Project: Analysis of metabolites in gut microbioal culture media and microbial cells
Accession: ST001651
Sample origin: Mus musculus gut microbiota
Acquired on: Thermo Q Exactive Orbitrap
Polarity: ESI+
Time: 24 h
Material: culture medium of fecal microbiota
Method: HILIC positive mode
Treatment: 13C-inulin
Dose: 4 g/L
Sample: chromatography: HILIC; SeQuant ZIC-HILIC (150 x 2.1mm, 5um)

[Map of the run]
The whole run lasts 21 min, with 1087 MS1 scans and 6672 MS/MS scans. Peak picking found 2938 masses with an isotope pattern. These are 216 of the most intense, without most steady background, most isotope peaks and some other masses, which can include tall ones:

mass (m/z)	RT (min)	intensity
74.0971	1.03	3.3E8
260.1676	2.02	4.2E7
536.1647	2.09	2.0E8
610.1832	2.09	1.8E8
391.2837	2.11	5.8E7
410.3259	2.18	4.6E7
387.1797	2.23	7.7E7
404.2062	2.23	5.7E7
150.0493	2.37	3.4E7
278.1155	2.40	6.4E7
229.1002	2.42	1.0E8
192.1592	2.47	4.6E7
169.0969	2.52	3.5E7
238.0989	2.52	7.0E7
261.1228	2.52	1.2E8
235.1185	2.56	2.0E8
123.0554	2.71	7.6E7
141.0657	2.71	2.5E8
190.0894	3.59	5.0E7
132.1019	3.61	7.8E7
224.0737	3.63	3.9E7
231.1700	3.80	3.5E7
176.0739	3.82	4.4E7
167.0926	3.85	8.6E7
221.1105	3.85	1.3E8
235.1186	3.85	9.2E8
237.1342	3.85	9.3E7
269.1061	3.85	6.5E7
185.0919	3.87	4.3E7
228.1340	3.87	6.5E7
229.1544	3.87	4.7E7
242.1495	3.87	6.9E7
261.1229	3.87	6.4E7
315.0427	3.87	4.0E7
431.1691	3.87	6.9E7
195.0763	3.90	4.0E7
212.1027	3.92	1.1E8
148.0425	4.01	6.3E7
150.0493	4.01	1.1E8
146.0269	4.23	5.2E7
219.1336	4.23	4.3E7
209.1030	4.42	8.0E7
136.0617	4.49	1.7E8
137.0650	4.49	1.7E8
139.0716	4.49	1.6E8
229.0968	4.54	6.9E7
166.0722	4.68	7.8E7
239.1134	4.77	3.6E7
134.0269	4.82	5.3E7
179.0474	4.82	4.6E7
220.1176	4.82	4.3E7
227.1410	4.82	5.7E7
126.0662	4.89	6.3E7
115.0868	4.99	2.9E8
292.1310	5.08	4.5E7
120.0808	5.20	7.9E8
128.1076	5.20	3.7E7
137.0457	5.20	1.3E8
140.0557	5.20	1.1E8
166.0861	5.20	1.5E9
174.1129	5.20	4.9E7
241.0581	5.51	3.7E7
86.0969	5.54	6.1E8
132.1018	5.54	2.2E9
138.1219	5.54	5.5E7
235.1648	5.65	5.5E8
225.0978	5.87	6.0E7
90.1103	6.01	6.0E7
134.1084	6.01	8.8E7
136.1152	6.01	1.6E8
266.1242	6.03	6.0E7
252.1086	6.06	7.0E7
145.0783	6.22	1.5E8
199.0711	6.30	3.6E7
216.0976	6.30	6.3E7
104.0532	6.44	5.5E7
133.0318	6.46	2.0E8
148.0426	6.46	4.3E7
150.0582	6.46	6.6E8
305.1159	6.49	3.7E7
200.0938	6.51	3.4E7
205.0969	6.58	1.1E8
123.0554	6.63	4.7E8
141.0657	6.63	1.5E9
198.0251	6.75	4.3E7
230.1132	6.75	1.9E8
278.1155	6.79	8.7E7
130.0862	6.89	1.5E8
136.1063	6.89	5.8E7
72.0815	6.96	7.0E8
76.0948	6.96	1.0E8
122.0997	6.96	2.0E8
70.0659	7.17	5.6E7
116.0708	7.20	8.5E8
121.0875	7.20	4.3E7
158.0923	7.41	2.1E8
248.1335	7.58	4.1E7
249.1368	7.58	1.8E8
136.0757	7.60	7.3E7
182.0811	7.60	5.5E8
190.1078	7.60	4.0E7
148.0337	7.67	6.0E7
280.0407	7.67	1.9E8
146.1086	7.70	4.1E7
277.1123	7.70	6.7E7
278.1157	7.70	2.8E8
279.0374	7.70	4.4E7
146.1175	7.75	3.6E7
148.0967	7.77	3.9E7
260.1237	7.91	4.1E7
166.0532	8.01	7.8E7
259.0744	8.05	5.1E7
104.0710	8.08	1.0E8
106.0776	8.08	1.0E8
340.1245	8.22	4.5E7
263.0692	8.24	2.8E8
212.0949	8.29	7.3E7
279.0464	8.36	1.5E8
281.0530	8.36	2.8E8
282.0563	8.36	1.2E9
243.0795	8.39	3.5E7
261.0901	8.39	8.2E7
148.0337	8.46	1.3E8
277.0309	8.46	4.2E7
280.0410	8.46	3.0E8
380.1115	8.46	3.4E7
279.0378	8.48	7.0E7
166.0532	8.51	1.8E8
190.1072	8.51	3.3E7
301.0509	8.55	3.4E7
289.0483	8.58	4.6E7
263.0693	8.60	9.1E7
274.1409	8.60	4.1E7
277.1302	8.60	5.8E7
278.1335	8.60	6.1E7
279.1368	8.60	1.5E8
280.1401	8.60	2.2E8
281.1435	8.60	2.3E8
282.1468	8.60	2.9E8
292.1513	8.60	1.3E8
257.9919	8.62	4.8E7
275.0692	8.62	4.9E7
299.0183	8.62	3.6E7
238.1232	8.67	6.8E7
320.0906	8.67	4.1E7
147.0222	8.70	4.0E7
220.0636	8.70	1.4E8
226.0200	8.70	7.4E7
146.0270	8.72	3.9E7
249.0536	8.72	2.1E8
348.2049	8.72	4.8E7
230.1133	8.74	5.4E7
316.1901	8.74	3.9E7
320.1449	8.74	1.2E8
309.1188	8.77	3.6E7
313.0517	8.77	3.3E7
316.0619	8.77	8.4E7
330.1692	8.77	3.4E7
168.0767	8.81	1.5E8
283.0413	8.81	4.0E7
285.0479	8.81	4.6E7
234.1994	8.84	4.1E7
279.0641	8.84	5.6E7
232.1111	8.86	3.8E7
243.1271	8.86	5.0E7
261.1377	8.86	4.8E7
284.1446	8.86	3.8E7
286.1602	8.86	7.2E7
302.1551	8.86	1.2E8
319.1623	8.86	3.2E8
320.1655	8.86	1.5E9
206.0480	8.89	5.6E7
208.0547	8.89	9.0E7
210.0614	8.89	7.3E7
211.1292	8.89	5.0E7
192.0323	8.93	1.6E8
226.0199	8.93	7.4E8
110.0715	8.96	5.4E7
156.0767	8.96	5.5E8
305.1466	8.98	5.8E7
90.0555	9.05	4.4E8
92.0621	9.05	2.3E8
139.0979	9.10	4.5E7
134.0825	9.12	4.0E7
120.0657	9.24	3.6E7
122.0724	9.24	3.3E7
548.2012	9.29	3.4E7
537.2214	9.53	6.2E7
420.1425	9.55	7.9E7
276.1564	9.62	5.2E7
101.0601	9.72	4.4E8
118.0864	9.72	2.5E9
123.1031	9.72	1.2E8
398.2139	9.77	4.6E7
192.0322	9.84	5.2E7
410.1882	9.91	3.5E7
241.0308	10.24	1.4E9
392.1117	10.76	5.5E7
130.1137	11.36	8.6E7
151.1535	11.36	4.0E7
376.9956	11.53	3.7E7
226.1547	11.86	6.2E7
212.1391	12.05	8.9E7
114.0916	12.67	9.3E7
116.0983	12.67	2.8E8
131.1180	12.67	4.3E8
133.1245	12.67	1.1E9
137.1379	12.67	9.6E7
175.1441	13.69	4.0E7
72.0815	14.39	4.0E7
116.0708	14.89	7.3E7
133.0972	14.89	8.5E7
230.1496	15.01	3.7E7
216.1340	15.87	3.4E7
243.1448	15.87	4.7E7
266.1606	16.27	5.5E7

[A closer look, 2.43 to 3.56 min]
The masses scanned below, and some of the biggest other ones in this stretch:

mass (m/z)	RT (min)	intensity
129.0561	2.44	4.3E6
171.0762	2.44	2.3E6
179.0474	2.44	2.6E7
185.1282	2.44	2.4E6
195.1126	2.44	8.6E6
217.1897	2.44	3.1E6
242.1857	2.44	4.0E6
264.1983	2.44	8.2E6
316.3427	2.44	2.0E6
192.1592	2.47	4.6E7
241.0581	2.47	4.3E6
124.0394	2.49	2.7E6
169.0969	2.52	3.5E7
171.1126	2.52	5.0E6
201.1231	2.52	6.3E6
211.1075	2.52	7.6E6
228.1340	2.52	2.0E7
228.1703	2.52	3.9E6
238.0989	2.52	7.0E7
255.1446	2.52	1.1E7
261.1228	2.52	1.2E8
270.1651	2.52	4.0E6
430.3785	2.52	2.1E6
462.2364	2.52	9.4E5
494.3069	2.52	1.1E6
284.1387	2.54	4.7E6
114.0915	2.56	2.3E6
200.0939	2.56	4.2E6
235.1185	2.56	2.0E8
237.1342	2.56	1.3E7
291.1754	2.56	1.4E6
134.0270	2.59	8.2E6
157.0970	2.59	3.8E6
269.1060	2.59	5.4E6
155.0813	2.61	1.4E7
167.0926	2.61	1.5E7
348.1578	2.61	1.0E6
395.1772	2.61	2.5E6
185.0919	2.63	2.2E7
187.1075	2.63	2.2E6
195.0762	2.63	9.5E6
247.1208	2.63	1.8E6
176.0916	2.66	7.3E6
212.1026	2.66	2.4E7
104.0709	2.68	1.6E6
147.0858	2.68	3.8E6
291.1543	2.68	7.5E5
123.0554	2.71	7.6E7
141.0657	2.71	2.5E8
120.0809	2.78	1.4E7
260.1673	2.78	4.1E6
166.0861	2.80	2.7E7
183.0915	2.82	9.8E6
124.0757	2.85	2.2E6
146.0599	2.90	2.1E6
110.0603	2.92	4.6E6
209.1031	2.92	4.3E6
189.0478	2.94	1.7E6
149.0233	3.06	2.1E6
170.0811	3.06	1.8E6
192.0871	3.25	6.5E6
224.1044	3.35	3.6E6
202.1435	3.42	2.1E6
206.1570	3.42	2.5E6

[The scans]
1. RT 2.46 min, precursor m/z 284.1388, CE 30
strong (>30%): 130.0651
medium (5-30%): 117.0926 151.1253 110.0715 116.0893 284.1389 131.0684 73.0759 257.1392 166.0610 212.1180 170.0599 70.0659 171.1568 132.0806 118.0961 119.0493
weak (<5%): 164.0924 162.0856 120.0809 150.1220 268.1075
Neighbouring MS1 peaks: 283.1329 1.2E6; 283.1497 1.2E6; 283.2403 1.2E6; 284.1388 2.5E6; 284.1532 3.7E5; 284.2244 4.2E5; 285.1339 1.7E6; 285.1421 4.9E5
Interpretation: [M+H]+ of C16H17N3O2: cyclo(L-Trp-L-Pro), O=C1NC(Cc2c[nH]c3ccccc23)C(=O)N2CCCC12, or an isomer much like it. Estimated probability 0.96. Class: Carboxylic acids and derivatives.
Assigned peaks:
- 284.1389: C16H18N3O2+ precursor
- 268.1075: C15H14N3O2+ loss of CH4
- 212.1180: C13H14N3+ loss of C3H4O2
- 170.0599: C11H8NO+
- 166.0610: C7H8N3O2+
- 132.0806: C9H10N+
- 130.0651: C9H8N+
- 120.0809: C8H10N+
- 119.0493: C8H7O+
- 110.0715: C5H8N3+
- 73.0759: C3H9N2+
- 70.0659: C4H8N+

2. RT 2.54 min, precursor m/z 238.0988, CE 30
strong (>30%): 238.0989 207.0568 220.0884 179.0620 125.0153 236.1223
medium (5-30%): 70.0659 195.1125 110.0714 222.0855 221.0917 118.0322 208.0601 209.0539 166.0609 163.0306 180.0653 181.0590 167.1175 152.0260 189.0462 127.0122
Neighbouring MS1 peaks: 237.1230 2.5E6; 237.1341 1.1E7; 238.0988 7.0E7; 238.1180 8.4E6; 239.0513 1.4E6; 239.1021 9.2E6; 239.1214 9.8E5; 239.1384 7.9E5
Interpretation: Ketamine, CNC1(c2ccccc2Cl)CCCCC1=O; C13H16ClNO, [M+H]+. No standard was run. Estimated probability 0.95. Class: Benzene and substituted derivatives.
Ranked candidates for C13H16ClNO [M+H]+:
- Ketamine, CNC1(c2ccccc2Cl)CCCCC1=O, p=0.95
- something else, p=0.05
Assigned peaks:
- 238.0989: C13H17ClNO+ precursor
- 220.0884: C13H15ClN+ loss of H2O
- 207.0568: C12H12ClO+ loss of CH5N
- 189.0462: C12H10Cl+
- 179.0620: C11H12Cl+ loss of C2H5NO
- 163.0306: C10H8Cl+ loss of C3H9NO
- 152.0260: C8H7ClN+ loss of C5H10O
- 125.0153: C7H6Cl+ chlorobenzyl
- 70.0659: C4H8N+

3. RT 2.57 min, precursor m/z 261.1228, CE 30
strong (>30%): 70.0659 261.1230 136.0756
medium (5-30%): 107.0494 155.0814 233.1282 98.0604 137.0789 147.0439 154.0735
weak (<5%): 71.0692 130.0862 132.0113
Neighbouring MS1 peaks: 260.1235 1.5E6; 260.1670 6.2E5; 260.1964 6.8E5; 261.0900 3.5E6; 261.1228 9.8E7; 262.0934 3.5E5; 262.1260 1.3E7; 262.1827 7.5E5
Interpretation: Neutral formula C14H16N2O3 ([M+H]+); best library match cyclo(tyrosyl-prolyl), SMILES O=C1C(Cc2ccc(O)cc2)N=C(O)C2CCCN12. No standard was run, so an isomer is possible. Belongs to Organic acids and derivatives > Carboxylic acids and derivatives.
Assigned peaks:
- 261.1230: C14H17N2O3+ precursor
- 233.1282: C13H17N2O2+ loss of CO
- 155.0814: C7H11N2O2+
- 147.0439: C9H7O2+
- 136.0756: C8H10NO+ tyrosine immonium
- 107.0494: C7H7O+ hydroxybenzyl
- 98.0604: C5H8NO+
- 70.0659: C4H8N+ pyrrolinium (proline/pyrrolidine immonium)

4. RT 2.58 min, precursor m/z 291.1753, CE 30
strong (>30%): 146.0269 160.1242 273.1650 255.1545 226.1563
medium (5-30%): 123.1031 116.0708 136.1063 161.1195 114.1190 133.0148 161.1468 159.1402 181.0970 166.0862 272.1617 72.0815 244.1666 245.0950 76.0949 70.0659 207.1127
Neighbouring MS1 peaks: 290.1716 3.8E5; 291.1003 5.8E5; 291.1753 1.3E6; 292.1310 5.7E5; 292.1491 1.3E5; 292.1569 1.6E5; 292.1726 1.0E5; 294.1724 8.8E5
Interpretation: Mass differences fit H2O to 273.1650, 2 H2O to 255.1545. Fragments with one fitting formula: 116.0708 C5H10NO2+, 72.0815 C4H10N+, 70.0659 C4H8N+. No confident formula. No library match.

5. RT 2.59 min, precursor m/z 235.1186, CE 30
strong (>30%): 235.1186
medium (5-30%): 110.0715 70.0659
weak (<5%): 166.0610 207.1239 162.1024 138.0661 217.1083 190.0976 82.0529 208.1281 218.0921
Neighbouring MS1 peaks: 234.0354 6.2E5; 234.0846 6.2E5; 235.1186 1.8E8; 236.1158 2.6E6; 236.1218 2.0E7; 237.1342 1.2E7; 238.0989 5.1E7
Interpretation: Neutral formula C11H14N4O2 ([M+H]+); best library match Cyclo(his-pro), SMILES O=C1NC(Cc2cnc[nH]2)C(=O)N2CCCC12. Isomers are not excluded. Compound class: Organic acids and derivatives / Carboxylic acids and derivatives.
Assigned peaks:
- 235.1186: C11H15N4O2+ precursor
- 217.1083: C11H13N4O+ loss of H2O
- 207.1239: C10H15N4O+ loss of CO
- 190.0976: C10H12N3O+ loss of CH3NO
- 166.0610: C7H8N3O2+ loss of C4H7N
- 162.1024: C9H12N3+ loss of C2H3NO2
- 138.0661: C6H8N3O+ loss of C5H7NO
- 110.0715: C5H8N3+ histidine immonium
- 70.0659: C4H8N+ pyrrolinium (proline/pyrrolidine immonium)

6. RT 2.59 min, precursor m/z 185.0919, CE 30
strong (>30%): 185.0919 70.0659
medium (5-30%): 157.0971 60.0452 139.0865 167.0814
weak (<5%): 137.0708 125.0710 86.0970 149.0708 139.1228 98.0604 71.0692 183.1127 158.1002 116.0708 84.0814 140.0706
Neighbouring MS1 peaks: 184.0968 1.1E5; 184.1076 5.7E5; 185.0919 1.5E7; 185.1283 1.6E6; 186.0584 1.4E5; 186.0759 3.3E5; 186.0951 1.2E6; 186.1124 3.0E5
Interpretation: Composition C8H13N2O3+; not identified further. Estimated probability 1.00. Class: Carboxylic acids and derivatives.
Ranked candidates for C8H12N2O3 [M+H]+:
- O=C1NC(CO)C(=O)N2CCCC12, p=0.47
- something else, p=0.53
Assigned peaks:
- 185.0919: C8H13N2O3+ precursor
- 167.0814: C8H11N2O2+ loss of H2O
- 157.0971: C7H13N2O2+ loss of CO
- 149.0708: C8H9N2O+ loss of 2 H2O
- 139.0865: C7H11N2O+ loss of CH2O2
- 137.0708: C7H9N2O+ loss of CH4O2
- 125.0710: C6H9N2O+ loss of C2H4O2
- 98.0604: C5H8NO+ loss of C3H5NO2
- 86.0970: C5H12N+ loss of C3HNO3
- 70.0659: C4H8N+
- 60.0452: C2H6NO+

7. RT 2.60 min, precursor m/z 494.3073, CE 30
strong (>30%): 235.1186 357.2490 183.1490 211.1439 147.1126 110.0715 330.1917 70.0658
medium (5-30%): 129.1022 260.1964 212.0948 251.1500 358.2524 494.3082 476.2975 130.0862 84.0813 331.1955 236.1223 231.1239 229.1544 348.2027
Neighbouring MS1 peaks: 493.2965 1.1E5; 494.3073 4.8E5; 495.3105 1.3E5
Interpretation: C23H40N7O5+; most likely C23H39N7O5 as [M+H]+. No structure assigned. Estimated probability 0.98. Class: Polypeptides.
Ranked candidates for C23H39N7O5 [M+H]+:
- CC(C)CC(NC(=O)C1CCCN1C(=O)C(N)Cc1cnc[nH]1)C(=O)NC(CCCCN)C(=O)O (in silico), p=0.07
- CCC(C)C(NC(=O)C1CCCN1C(=O)C(N)Cc1cnc[nH]1)C(=O)NC(CCCCN)C(=O)O (in silico), p=0.03
- something else, p=0.90
Assigned peaks:
- 494.3082: C23H40N7O5+ precursor
- 476.2975: C23H38N7O4+ loss of H2O
- 348.2027: C17H26N5O3+
- 330.1917: C17H24N5O2+
- 260.1964: C12H26N3O3+
- 251.1500: C12H19N4O2+
- 235.1186: C11H15N4O2+
- 229.1544: C11H21N2O3+
- 212.0948: C13H12N2O+•
- 211.1439: C11H19N2O2+
- 183.1490: C10H19N2O+
- 147.1126: C6H15N2O2+
- 130.0862: C6H12NO2+
- 129.1022: C6H13N2O+
- 110.0715: C5H8N3+
- 84.0813: C5H10N+
- 70.0658: C4H8N+

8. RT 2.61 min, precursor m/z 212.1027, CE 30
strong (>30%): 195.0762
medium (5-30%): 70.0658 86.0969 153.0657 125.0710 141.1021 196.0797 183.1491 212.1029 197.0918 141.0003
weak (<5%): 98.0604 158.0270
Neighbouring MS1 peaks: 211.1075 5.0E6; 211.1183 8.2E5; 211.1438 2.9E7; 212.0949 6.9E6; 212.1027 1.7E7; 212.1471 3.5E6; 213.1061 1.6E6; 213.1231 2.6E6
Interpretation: C9H14N3O3+; most likely C9H13N3O3 as [M+H]+. No structure assigned. Estimated probability 0.89. Class: Carboxylic acids and derivatives.
Ranked candidates for C9H13N3O3 [M+H]+:
- NC(=O)CC1NC(=O)C2CCCN2C1=O (in silico), p=0.21
- something else, p=0.79
Assigned peaks:
- 212.1029: C9H14N3O3+ precursor
- 195.0762: C9H11N2O3+ loss of NH3
- 153.0657: C7H9N2O2+ loss of C2H5NO
- 141.1021: C7H13N2O+ loss of C2HNO2
- 125.0710: C6H9N2O+ loss of C3H5NO2
- 86.0969: C5H12N+
- 70.0658: C4H8N+

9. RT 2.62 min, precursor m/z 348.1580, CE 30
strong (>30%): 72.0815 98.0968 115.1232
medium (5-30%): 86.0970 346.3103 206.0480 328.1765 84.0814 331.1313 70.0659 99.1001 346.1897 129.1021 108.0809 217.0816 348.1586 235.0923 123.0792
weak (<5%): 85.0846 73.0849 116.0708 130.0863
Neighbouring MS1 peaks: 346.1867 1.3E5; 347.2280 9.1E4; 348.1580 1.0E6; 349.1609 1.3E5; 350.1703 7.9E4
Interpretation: Formula candidates: C14H26N3O5S+, score 0.52. If right, neutral C14H25N3O5S, [M+H]+. If C14H26N3O5S+: assigned product ions: 331.1313 C14H23N2O5S+, 217.0816 C8H13N2O5+, 206.0480 C7H12NO4S+, 129.1021 C6H13N2O+, 116.0708 C5H10NO2+, 115.1232 C6H15N2+, 108.0809 C7H10N+, 98.0968 C6H12N+, 86.0970 C5H12N+, 84.0814 C5H10N+, 72.0815 C4H10N+, 70.0659 C4H8N+. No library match.

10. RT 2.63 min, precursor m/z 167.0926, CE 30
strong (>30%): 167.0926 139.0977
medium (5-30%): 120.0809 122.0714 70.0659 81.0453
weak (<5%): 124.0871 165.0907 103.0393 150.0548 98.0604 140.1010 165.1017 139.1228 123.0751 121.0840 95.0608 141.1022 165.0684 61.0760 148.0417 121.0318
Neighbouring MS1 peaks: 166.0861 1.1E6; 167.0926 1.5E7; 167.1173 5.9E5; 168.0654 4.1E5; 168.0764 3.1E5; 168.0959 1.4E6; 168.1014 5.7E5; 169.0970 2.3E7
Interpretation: C7H11N4O+; most likely C7H10N4O as [M+H]+. No structure assigned. Estimated probability 0.84.
Ranked candidates for C7H10N4O [M+H]+:
- 4-amino-5-formamidomethyl-2-methylpyrimidine, Cc1ncc(CNC=O)c(N)n1, p=0.18
- something else, p=0.82
Assigned peaks:
- 167.0926: C7H11N4O+ precursor
- 139.0977: C6H11N4+ loss of CO
- 124.0871: C6H10N3+ loss of HNCO
- 122.0714: C6H8N3+ loss of CH3NO
- 98.0604: C5H8NO+ loss of C2H3N3
- 95.0608: C5H7N2+ loss of C2H4N2O
- 81.0453: C4H5N2+ loss of C3H6N2O
- 70.0659: C4H8N+ loss of C3H3N3O

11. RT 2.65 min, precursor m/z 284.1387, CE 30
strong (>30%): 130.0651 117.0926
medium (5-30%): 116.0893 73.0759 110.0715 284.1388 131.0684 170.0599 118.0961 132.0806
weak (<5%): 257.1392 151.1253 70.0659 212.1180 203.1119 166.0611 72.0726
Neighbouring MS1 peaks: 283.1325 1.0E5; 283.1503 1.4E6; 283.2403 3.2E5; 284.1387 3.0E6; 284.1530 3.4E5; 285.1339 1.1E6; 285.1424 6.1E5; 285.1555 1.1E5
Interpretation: [M+H]+ of C16H17N3O2: cyclo(L-Trp-L-Pro), O=C1NC(Cc2c[nH]c3ccccc23)C(=O)N2CCCC12, or an isomer much like it. Estimated probability 0.98. Class: Carboxylic acids and derivatives.
Assigned peaks:
- 284.1388: C16H18N3O2+ precursor
- 170.0599: C11H8NO+
- 132.0806: C9H10N+
- 130.0651: C9H8N+
- 110.0715: C5H8N3+
- 73.0759: C3H9N2+

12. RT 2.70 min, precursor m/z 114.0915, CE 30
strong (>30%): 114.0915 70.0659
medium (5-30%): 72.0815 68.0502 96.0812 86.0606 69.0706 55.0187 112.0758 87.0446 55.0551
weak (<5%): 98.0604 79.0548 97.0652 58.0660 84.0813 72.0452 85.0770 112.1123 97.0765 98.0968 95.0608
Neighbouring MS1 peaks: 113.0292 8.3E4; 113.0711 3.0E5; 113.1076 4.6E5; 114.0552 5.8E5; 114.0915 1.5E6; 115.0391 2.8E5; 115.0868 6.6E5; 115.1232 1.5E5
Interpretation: Composition C6H12NO+; not identified further. Estimated probability 1.00.
Assigned peaks:
- 114.0915: C6H12NO+ precursor
- 98.0604: C5H8NO+ loss of CH4
- 97.0652: C6H9O+ loss of NH3
- 96.0812: C6H10N+ loss of H2O
- 86.0606: C4H8NO+ loss of C2H4
- 84.0813: C5H10N+ loss of CH2O
- 79.0548: C6H7+ loss of H2O + NH3
- 72.0815: C4H10N+ loss of C2H2O
- 72.0452: C3H6NO+ loss of C3H6
- 70.0659: C4H8N+ loss of C2H4O
- 69.0706: C5H9+ loss of CH3NO
- 68.0502: C4H6N+ loss of C2H6O
- 58.0660: C3H8N+ loss of C3H4O
- 55.0551: C4H7+ loss of C2H5NO
- 55.0187: C3H3O+ loss of C3H9N

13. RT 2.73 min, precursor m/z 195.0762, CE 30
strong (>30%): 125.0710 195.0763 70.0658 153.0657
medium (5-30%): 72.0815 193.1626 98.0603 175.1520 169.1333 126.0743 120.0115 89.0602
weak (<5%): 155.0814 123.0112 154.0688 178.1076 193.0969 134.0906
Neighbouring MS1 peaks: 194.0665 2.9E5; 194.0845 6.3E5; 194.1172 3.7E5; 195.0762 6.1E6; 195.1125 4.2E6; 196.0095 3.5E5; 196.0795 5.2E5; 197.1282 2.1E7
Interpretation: Appears at about the same time as scan 8, and together they fit one molecule, C9H13N3O3, as [M+H]+ there and [M+H-NH3]+ here. The ion is then C9H11N2O3+.
Ranked candidates for C9H12N2O4 [M+H-H2O]+:
- O=C(O)CC1NC(=O)C2CCCN2C1=O, p=0.42
- something else, p=0.58
Assigned peaks:
- 195.0763: C9H11N2O3+ precursor
- 153.0657: C7H9N2O2+ loss of C2H2O
- 125.0710: C6H9N2O+ loss of C3H2O2
- 98.0603: C5H8NO+ loss of C4H3NO2
- 70.0658: C4H8N+

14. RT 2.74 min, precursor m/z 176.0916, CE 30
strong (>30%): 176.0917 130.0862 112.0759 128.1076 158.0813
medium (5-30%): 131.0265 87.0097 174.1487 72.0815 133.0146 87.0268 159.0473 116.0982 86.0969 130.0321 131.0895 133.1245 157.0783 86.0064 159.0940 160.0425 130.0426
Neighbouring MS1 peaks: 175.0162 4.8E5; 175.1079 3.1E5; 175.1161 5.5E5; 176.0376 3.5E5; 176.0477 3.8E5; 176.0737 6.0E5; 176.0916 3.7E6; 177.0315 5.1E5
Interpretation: C7H14NO4+; most likely C7H13NO4 as [M+H]+. No structure assigned. Estimated probability 0.98. Class: Carboxylic acids and derivatives.
Assigned peaks:
- 176.0917: C7H14NO4+ precursor
- 158.0813: C7H12NO3+ loss of H2O
- 130.0862: C6H12NO2+ loss of CH2O2
- 112.0759: C6H10NO+ loss of CH2O2 + H2O
- 86.0969: C5H12N+ loss of C2H2O4
- 72.0815: C4H10N+

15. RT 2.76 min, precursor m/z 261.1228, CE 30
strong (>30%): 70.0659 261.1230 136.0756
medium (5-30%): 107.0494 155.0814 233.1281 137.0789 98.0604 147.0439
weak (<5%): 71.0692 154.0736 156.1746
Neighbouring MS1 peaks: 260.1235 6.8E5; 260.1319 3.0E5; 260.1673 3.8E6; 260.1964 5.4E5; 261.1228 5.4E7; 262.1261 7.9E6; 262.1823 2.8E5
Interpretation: Neutral formula C14H16N2O3 ([M+H]+); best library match cyclo(tyrosyl-prolyl), SMILES O=C1C(Cc2ccc(O)cc2)N=C(O)C2CCCN12. (Organic acids and derivatives > Carboxylic acids and derivatives).
Assigned peaks:
- 261.1230: C14H17N2O3+ precursor
- 233.1281: C13H17N2O2+ loss of CO
- 155.0814: C7H11N2O2+
- 147.0439: C9H7O2+
- 136.0756: C8H10NO+ tyrosine immonium
- 107.0494: C7H7O+ hydroxybenzyl
- 98.0604: C5H8NO+
- 70.0659: C4H8N+ pyrrolinium (proline/pyrrolidine immonium)

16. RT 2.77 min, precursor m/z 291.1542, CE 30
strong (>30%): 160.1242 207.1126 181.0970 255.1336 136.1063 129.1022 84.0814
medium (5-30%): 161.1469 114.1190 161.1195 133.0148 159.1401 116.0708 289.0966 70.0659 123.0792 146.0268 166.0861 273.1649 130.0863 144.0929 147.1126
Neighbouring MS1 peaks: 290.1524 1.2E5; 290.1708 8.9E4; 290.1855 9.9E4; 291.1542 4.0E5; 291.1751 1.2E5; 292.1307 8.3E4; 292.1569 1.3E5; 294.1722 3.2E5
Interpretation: Mass differences fit 2 H2O to 255.1336, C6H10O5 to 129.1022. Fragments with one fitting formula: 147.1126 C6H15N2O2+, 116.0708 C5H10NO2+, 84.0814 C5H10N+, 70.0659 C4H8N+. Commonly read as 84.0814 (lysine or pipecolate immonium), 70.0659 (proline immonium), though other structures fit. No confident formula. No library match.

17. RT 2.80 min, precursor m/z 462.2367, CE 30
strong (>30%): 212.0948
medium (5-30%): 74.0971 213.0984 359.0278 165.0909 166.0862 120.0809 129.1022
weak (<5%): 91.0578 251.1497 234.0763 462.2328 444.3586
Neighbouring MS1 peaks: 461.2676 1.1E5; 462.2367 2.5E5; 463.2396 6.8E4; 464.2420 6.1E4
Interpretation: Fragments with one fitting formula: 120.0809 C8H10N+, 74.0971 C4H12N+. No confident formula. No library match.

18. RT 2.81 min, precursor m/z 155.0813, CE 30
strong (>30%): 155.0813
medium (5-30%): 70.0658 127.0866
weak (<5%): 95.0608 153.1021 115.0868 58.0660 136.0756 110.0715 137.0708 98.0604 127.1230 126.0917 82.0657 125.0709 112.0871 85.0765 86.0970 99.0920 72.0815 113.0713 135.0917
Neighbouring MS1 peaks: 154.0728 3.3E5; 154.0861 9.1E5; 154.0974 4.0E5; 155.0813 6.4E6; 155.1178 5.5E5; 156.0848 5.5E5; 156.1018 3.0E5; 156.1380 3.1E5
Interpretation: Composition C7H11N2O2+; not identified further. Estimated probability 1.00.
Assigned peaks:
- 155.0813: C7H11N2O2+ precursor
- 137.0708: C7H9N2O+ loss of H2O
- 127.0866: C6H11N2O+ loss of CO
- 125.0709: C6H9N2O+ loss of CH2O
- 113.0713: C5H9N2O+ loss of C2H2O
- 99.0920: C5H11N2+ loss of C2O2
- 98.0604: C5H8NO+ loss of C2H3NO
- 95.0608: C5H7N2+ loss of C2H4O2
- 85.0765: C4H9N2+ loss of C3H2O2
- 82.0657: C5H8N+ loss of C2H3NO2
- 72.0815: C4H10N+ loss of C3HNO2
- 70.0658: C4H8N+ loss of C3H3NO2
- 58.0660: C3H8N+ loss of C4H3NO2

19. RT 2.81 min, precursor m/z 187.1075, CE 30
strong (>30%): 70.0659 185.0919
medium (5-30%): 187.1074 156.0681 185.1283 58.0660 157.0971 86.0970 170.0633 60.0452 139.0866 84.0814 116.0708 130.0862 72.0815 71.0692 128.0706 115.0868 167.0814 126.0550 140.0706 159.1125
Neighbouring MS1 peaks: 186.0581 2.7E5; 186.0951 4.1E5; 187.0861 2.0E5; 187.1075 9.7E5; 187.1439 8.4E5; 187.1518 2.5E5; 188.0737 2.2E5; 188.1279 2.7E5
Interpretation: C8H15N2O3+; most likely C8H14N2O3 as [M+H]+. No structure assigned. Estimated probability 0.91.
Ranked candidates for C8H14N2O3 [M+H]+:
- H-pro-ala-oh, CC(NC(=O)C1CCCN1)C(=O)O, p=0.19
- Alanyl-proline, CC(N)C(=O)N1CCCC1C(=O)O, p=0.06
- something else, p=0.75
Assigned peaks:
- 187.1074: C8H15N2O3+ precursor
- 159.1125: C7H15N2O2+ loss of CO
- 157.0971: C7H13N2O2+ loss of CH2O
- 140.0706: C7H10NO2+ loss of CH5NO
- 139.0866: C7H11N2O+ loss of CH4O2
- 130.0862: C6H12NO2+ loss of C2H3NO
- 128.0706: C6H10NO2+ loss of C2H5NO
- 126.0550: C6H8NO2+ loss of C2H7NO
- 116.0708: C5H10NO2+ loss of C3H5NO
- 115.0868: C5H11N2O+ loss of C3H4O2
- 86.0970: C5H12N+
- 84.0814: C5H10N+
- 72.0815: C4H10N+
- 70.0659: C4H8N+
- 60.0452: C2H6NO+
- 58.0660: C3H8N+

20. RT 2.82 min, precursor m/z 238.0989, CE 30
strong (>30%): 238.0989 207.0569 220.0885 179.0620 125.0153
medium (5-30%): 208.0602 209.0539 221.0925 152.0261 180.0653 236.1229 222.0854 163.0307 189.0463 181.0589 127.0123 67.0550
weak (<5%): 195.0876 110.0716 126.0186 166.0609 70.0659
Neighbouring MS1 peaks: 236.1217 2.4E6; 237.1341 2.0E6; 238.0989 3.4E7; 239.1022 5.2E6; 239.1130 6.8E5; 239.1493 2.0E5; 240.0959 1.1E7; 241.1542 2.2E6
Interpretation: Ketamine, CNC1(c2ccccc2Cl)CCCCC1=O; C13H16ClNO, [M+H]+. No standard was run. Estimated probability 0.96. Class: Benzene and substituted derivatives.
Ranked candidates for C13H16ClNO [M+H]+:
- Ketamine, CNC1(c2ccccc2Cl)CCCCC1=O, p=0.96
- something else, p=0.04
Assigned peaks:
- 238.0989: C13H17ClNO+ precursor
- 220.0885: C13H15ClN+ loss of H2O
- 207.0569: C12H12ClO+ loss of CH5N
- 189.0463: C12H10Cl+
- 179.0620: C11H12Cl+ loss of C2H5NO
- 163.0307: C10H8Cl+ loss of C3H9NO
- 152.0261: C8H7ClN+ loss of C5H10O
- 125.0153: C7H6Cl+ chlorobenzyl
- 67.0550: C5H7+

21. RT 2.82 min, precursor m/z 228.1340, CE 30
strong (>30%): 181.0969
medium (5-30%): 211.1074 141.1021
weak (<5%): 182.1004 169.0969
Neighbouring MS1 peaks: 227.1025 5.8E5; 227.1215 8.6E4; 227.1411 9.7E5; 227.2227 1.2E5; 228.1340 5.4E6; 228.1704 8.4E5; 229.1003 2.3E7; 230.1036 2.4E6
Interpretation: C10H18N3O3+; most likely C10H14N2O3 as [M+NH4]+. No structure assigned. Estimated probability 0.88. Class: Carboxylic acids and derivatives.
Assigned peaks:
- 211.1074: C10H15N2O3+ loss of NH3
- 181.0969: C9H13N2O2+ loss of CH5NO
- 141.1021: C7H13N2O+ loss of C3H5NO2

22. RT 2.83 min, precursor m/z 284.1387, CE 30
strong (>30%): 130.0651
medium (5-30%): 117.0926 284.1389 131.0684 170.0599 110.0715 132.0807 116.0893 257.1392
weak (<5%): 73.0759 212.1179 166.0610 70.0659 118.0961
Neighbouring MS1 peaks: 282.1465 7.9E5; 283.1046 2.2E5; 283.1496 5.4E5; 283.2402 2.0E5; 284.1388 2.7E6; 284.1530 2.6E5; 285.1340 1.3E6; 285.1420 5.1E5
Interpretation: [M+H]+ of C16H17N3O2. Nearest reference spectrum cyclo(L-Trp-L-Pro), O=C1NC(Cc2c[nH]c3ccccc23)C(=O)N2CCCC12; the fit is partial, so an isomer is as likely. Compound class: Organic acids and derivatives > Carboxylic acids and derivatives.
Assigned peaks:
- 284.1389: C16H18N3O2+ precursor
- 170.0599: C11H8NO+
- 132.0807: C9H10N+
- 130.0651: C9H8N+

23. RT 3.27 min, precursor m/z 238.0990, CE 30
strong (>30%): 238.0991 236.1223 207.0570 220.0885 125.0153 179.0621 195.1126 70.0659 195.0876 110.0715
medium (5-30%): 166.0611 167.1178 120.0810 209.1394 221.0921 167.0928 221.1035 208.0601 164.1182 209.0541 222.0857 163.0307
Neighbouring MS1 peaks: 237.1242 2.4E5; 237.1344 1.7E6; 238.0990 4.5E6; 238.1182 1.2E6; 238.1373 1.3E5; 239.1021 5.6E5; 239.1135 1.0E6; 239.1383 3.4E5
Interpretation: Ketamine, CNC1(c2ccccc2Cl)CCCCC1=O; C13H16ClNO, [M+H]+. No standard was run.

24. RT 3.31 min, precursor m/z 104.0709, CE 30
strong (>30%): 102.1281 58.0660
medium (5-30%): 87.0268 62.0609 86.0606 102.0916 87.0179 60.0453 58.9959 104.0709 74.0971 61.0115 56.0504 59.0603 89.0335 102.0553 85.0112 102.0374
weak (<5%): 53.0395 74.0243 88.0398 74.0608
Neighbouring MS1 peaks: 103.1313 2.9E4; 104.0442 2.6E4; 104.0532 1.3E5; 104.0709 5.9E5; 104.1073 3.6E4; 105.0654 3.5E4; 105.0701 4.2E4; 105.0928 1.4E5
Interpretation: Ion formula probably C4H10NO2+. This scan alone may not settle the call. Much of the strong signal is not assigned to this ion.

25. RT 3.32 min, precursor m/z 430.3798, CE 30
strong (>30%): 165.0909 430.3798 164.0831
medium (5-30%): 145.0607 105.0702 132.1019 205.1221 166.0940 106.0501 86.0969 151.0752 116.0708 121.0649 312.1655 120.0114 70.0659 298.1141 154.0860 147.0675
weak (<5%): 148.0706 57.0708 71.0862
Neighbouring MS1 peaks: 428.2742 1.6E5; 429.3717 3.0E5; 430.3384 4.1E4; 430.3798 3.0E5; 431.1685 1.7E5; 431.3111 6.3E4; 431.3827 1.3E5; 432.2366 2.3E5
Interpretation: Fragments with one fitting formula: 145.0607 C5H9N2O3+, 116.0708 C5H10NO2+, 106.0501 C3H8NO3+, 105.0702 C8H9+, 86.0969 C5H12N+, 70.0659 C4H8N+. No confident formula. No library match.

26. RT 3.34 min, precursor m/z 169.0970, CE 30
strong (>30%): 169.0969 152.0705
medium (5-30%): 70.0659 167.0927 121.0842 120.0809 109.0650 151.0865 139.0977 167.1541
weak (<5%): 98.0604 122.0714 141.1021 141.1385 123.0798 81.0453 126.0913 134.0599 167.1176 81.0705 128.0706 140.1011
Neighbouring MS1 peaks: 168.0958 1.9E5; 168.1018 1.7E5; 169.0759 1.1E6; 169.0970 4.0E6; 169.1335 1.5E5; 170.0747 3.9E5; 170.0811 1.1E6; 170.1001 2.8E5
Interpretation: C8H13N2O2+; most likely C8H12N2O2 as [M+H]+. No structure assigned. Estimated probability 0.82.
Ranked candidates for C8H12N2O2 [M+H]+:
- Cyclo(-Ala-Pro), CC1N=C(O)C2CCCN2C1=O, p=0.09
- N-prop-2-enoylpyrrolidine-2-carboxamide, C=CC(=O)NC(=O)C1CCCN1, p=0.09
- something else, p=0.82
Assigned peaks:
- 169.0969: C8H13N2O2+ precursor
- 152.0705: C8H10NO2+ loss of NH3
- 151.0865: C8H11N2O+ loss of H2O
- 141.1021: C7H13N2O+ loss of CO
- 134.0599: C8H8NO+ loss of H2O + NH3
- 128.0706: C6H10NO2+ loss of C2H3N
- 126.0913: C7H12NO+ loss of HNCO
- 109.0650: C7H9O+ loss of CH4N2O
- 98.0604: C5H8NO+ loss of C3H5NO
- 81.0705: C6H9+ loss of C2H4N2O2
- 81.0453: C4H5N2+ loss of C4H8O2
- 70.0659: C4H8N+ loss of C4H5NO2

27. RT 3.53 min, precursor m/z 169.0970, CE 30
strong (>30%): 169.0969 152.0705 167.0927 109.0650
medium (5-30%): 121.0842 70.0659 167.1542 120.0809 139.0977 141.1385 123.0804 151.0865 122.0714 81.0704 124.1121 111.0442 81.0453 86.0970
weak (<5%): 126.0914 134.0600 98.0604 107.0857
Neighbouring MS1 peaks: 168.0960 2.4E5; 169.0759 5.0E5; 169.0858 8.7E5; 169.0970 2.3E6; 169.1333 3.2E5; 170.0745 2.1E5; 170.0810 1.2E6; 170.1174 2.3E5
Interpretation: C8H13N2O2+; most likely C8H12N2O2 as [M+H]+. No structure assigned.

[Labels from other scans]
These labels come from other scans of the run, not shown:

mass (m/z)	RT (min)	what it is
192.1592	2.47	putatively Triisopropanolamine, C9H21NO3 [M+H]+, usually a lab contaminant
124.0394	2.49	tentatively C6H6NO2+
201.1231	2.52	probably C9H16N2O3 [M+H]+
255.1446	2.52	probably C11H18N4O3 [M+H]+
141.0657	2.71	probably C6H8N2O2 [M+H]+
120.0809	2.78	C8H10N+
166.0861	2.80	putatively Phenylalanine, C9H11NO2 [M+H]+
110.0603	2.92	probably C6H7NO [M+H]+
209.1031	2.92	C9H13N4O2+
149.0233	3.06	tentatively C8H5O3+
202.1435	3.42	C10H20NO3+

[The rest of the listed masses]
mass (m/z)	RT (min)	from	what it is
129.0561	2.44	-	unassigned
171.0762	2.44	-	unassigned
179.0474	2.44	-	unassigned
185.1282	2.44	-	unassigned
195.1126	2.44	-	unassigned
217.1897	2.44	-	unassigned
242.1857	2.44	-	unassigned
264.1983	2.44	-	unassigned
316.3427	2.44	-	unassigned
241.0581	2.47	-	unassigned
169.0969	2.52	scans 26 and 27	probably C8H12N2O2 [M+H]+
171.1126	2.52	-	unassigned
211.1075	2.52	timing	probably [M+H]+ of the molecule that gives 228.1340 (C10H14N2O3)
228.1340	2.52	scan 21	probably C10H14N2O3 [M+NH4]+
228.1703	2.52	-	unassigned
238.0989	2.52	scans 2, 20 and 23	Ketamine, C13H16ClNO [M+H]+
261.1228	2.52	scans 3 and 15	putatively cyclo(tyrosyl-prolyl), C14H16N2O3 [M+H]+
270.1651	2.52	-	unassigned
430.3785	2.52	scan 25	unassigned
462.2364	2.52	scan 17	unassigned
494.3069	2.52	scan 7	probably C23H39N7O5 [M+H]+
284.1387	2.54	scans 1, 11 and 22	cyclo(L-Trp-L-Pro) or an isomer, C16H17N3O2 [M+H]+
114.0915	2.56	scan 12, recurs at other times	C6H12NO+ (perhaps background, or a peak's tail)
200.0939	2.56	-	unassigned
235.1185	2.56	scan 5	putatively Cyclo(his-pro), C11H14N4O2 [M+H]+
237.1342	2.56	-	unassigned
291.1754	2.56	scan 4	unassigned
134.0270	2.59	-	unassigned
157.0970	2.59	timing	probably an in-source fragment of the molecule that gives 185.0919 (C8H13N2O3+)
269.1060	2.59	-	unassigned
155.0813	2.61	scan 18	C7H11N2O2+
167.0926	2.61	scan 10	probably C7H10N4O [M+H]+
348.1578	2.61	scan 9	unassigned
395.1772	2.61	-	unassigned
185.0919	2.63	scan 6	C8H13N2O3+
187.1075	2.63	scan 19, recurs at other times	probably C8H14N2O3 [M+H]+ (perhaps background, or a peak's tail)
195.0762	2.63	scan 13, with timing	probably [M+H-NH3]+ of the molecule that gives 212.1026 (C9H13N3O3)
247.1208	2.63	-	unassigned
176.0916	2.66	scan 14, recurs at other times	probably C7H13NO4 [M+H]+ (perhaps background, or a peak's tail)
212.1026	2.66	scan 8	probably C9H13N3O3 [M+H]+
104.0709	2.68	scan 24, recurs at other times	tentatively C4H10NO2+ (the spectrum may be mixed) (perhaps background, or a peak's tail)
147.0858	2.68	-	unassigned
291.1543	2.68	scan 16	unassigned
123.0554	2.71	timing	probably [M+H-H2O]+ of the molecule that gives 141.0657 (C6H8N2O2)
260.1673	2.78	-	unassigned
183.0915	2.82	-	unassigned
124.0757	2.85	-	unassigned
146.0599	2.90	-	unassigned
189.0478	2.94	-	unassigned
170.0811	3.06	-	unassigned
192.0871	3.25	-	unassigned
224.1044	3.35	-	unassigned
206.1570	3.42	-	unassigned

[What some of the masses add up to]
- At 2.52 min, 2 masses probably come from one molecule, C10H14N2O3: 228.1340 [M+NH4]+ and 211.1075 [M+H]+.
- At 2.66 min, 2 masses probably come from one molecule, C9H13N3O3: 212.1026 [M+H]+ and 195.0762 [M+H-NH3]+.
- At 2.71 min, 2 masses probably come from one molecule, C6H8N2O2: 141.0657 [M+H]+ and 123.0554 [M+H-H2O]+.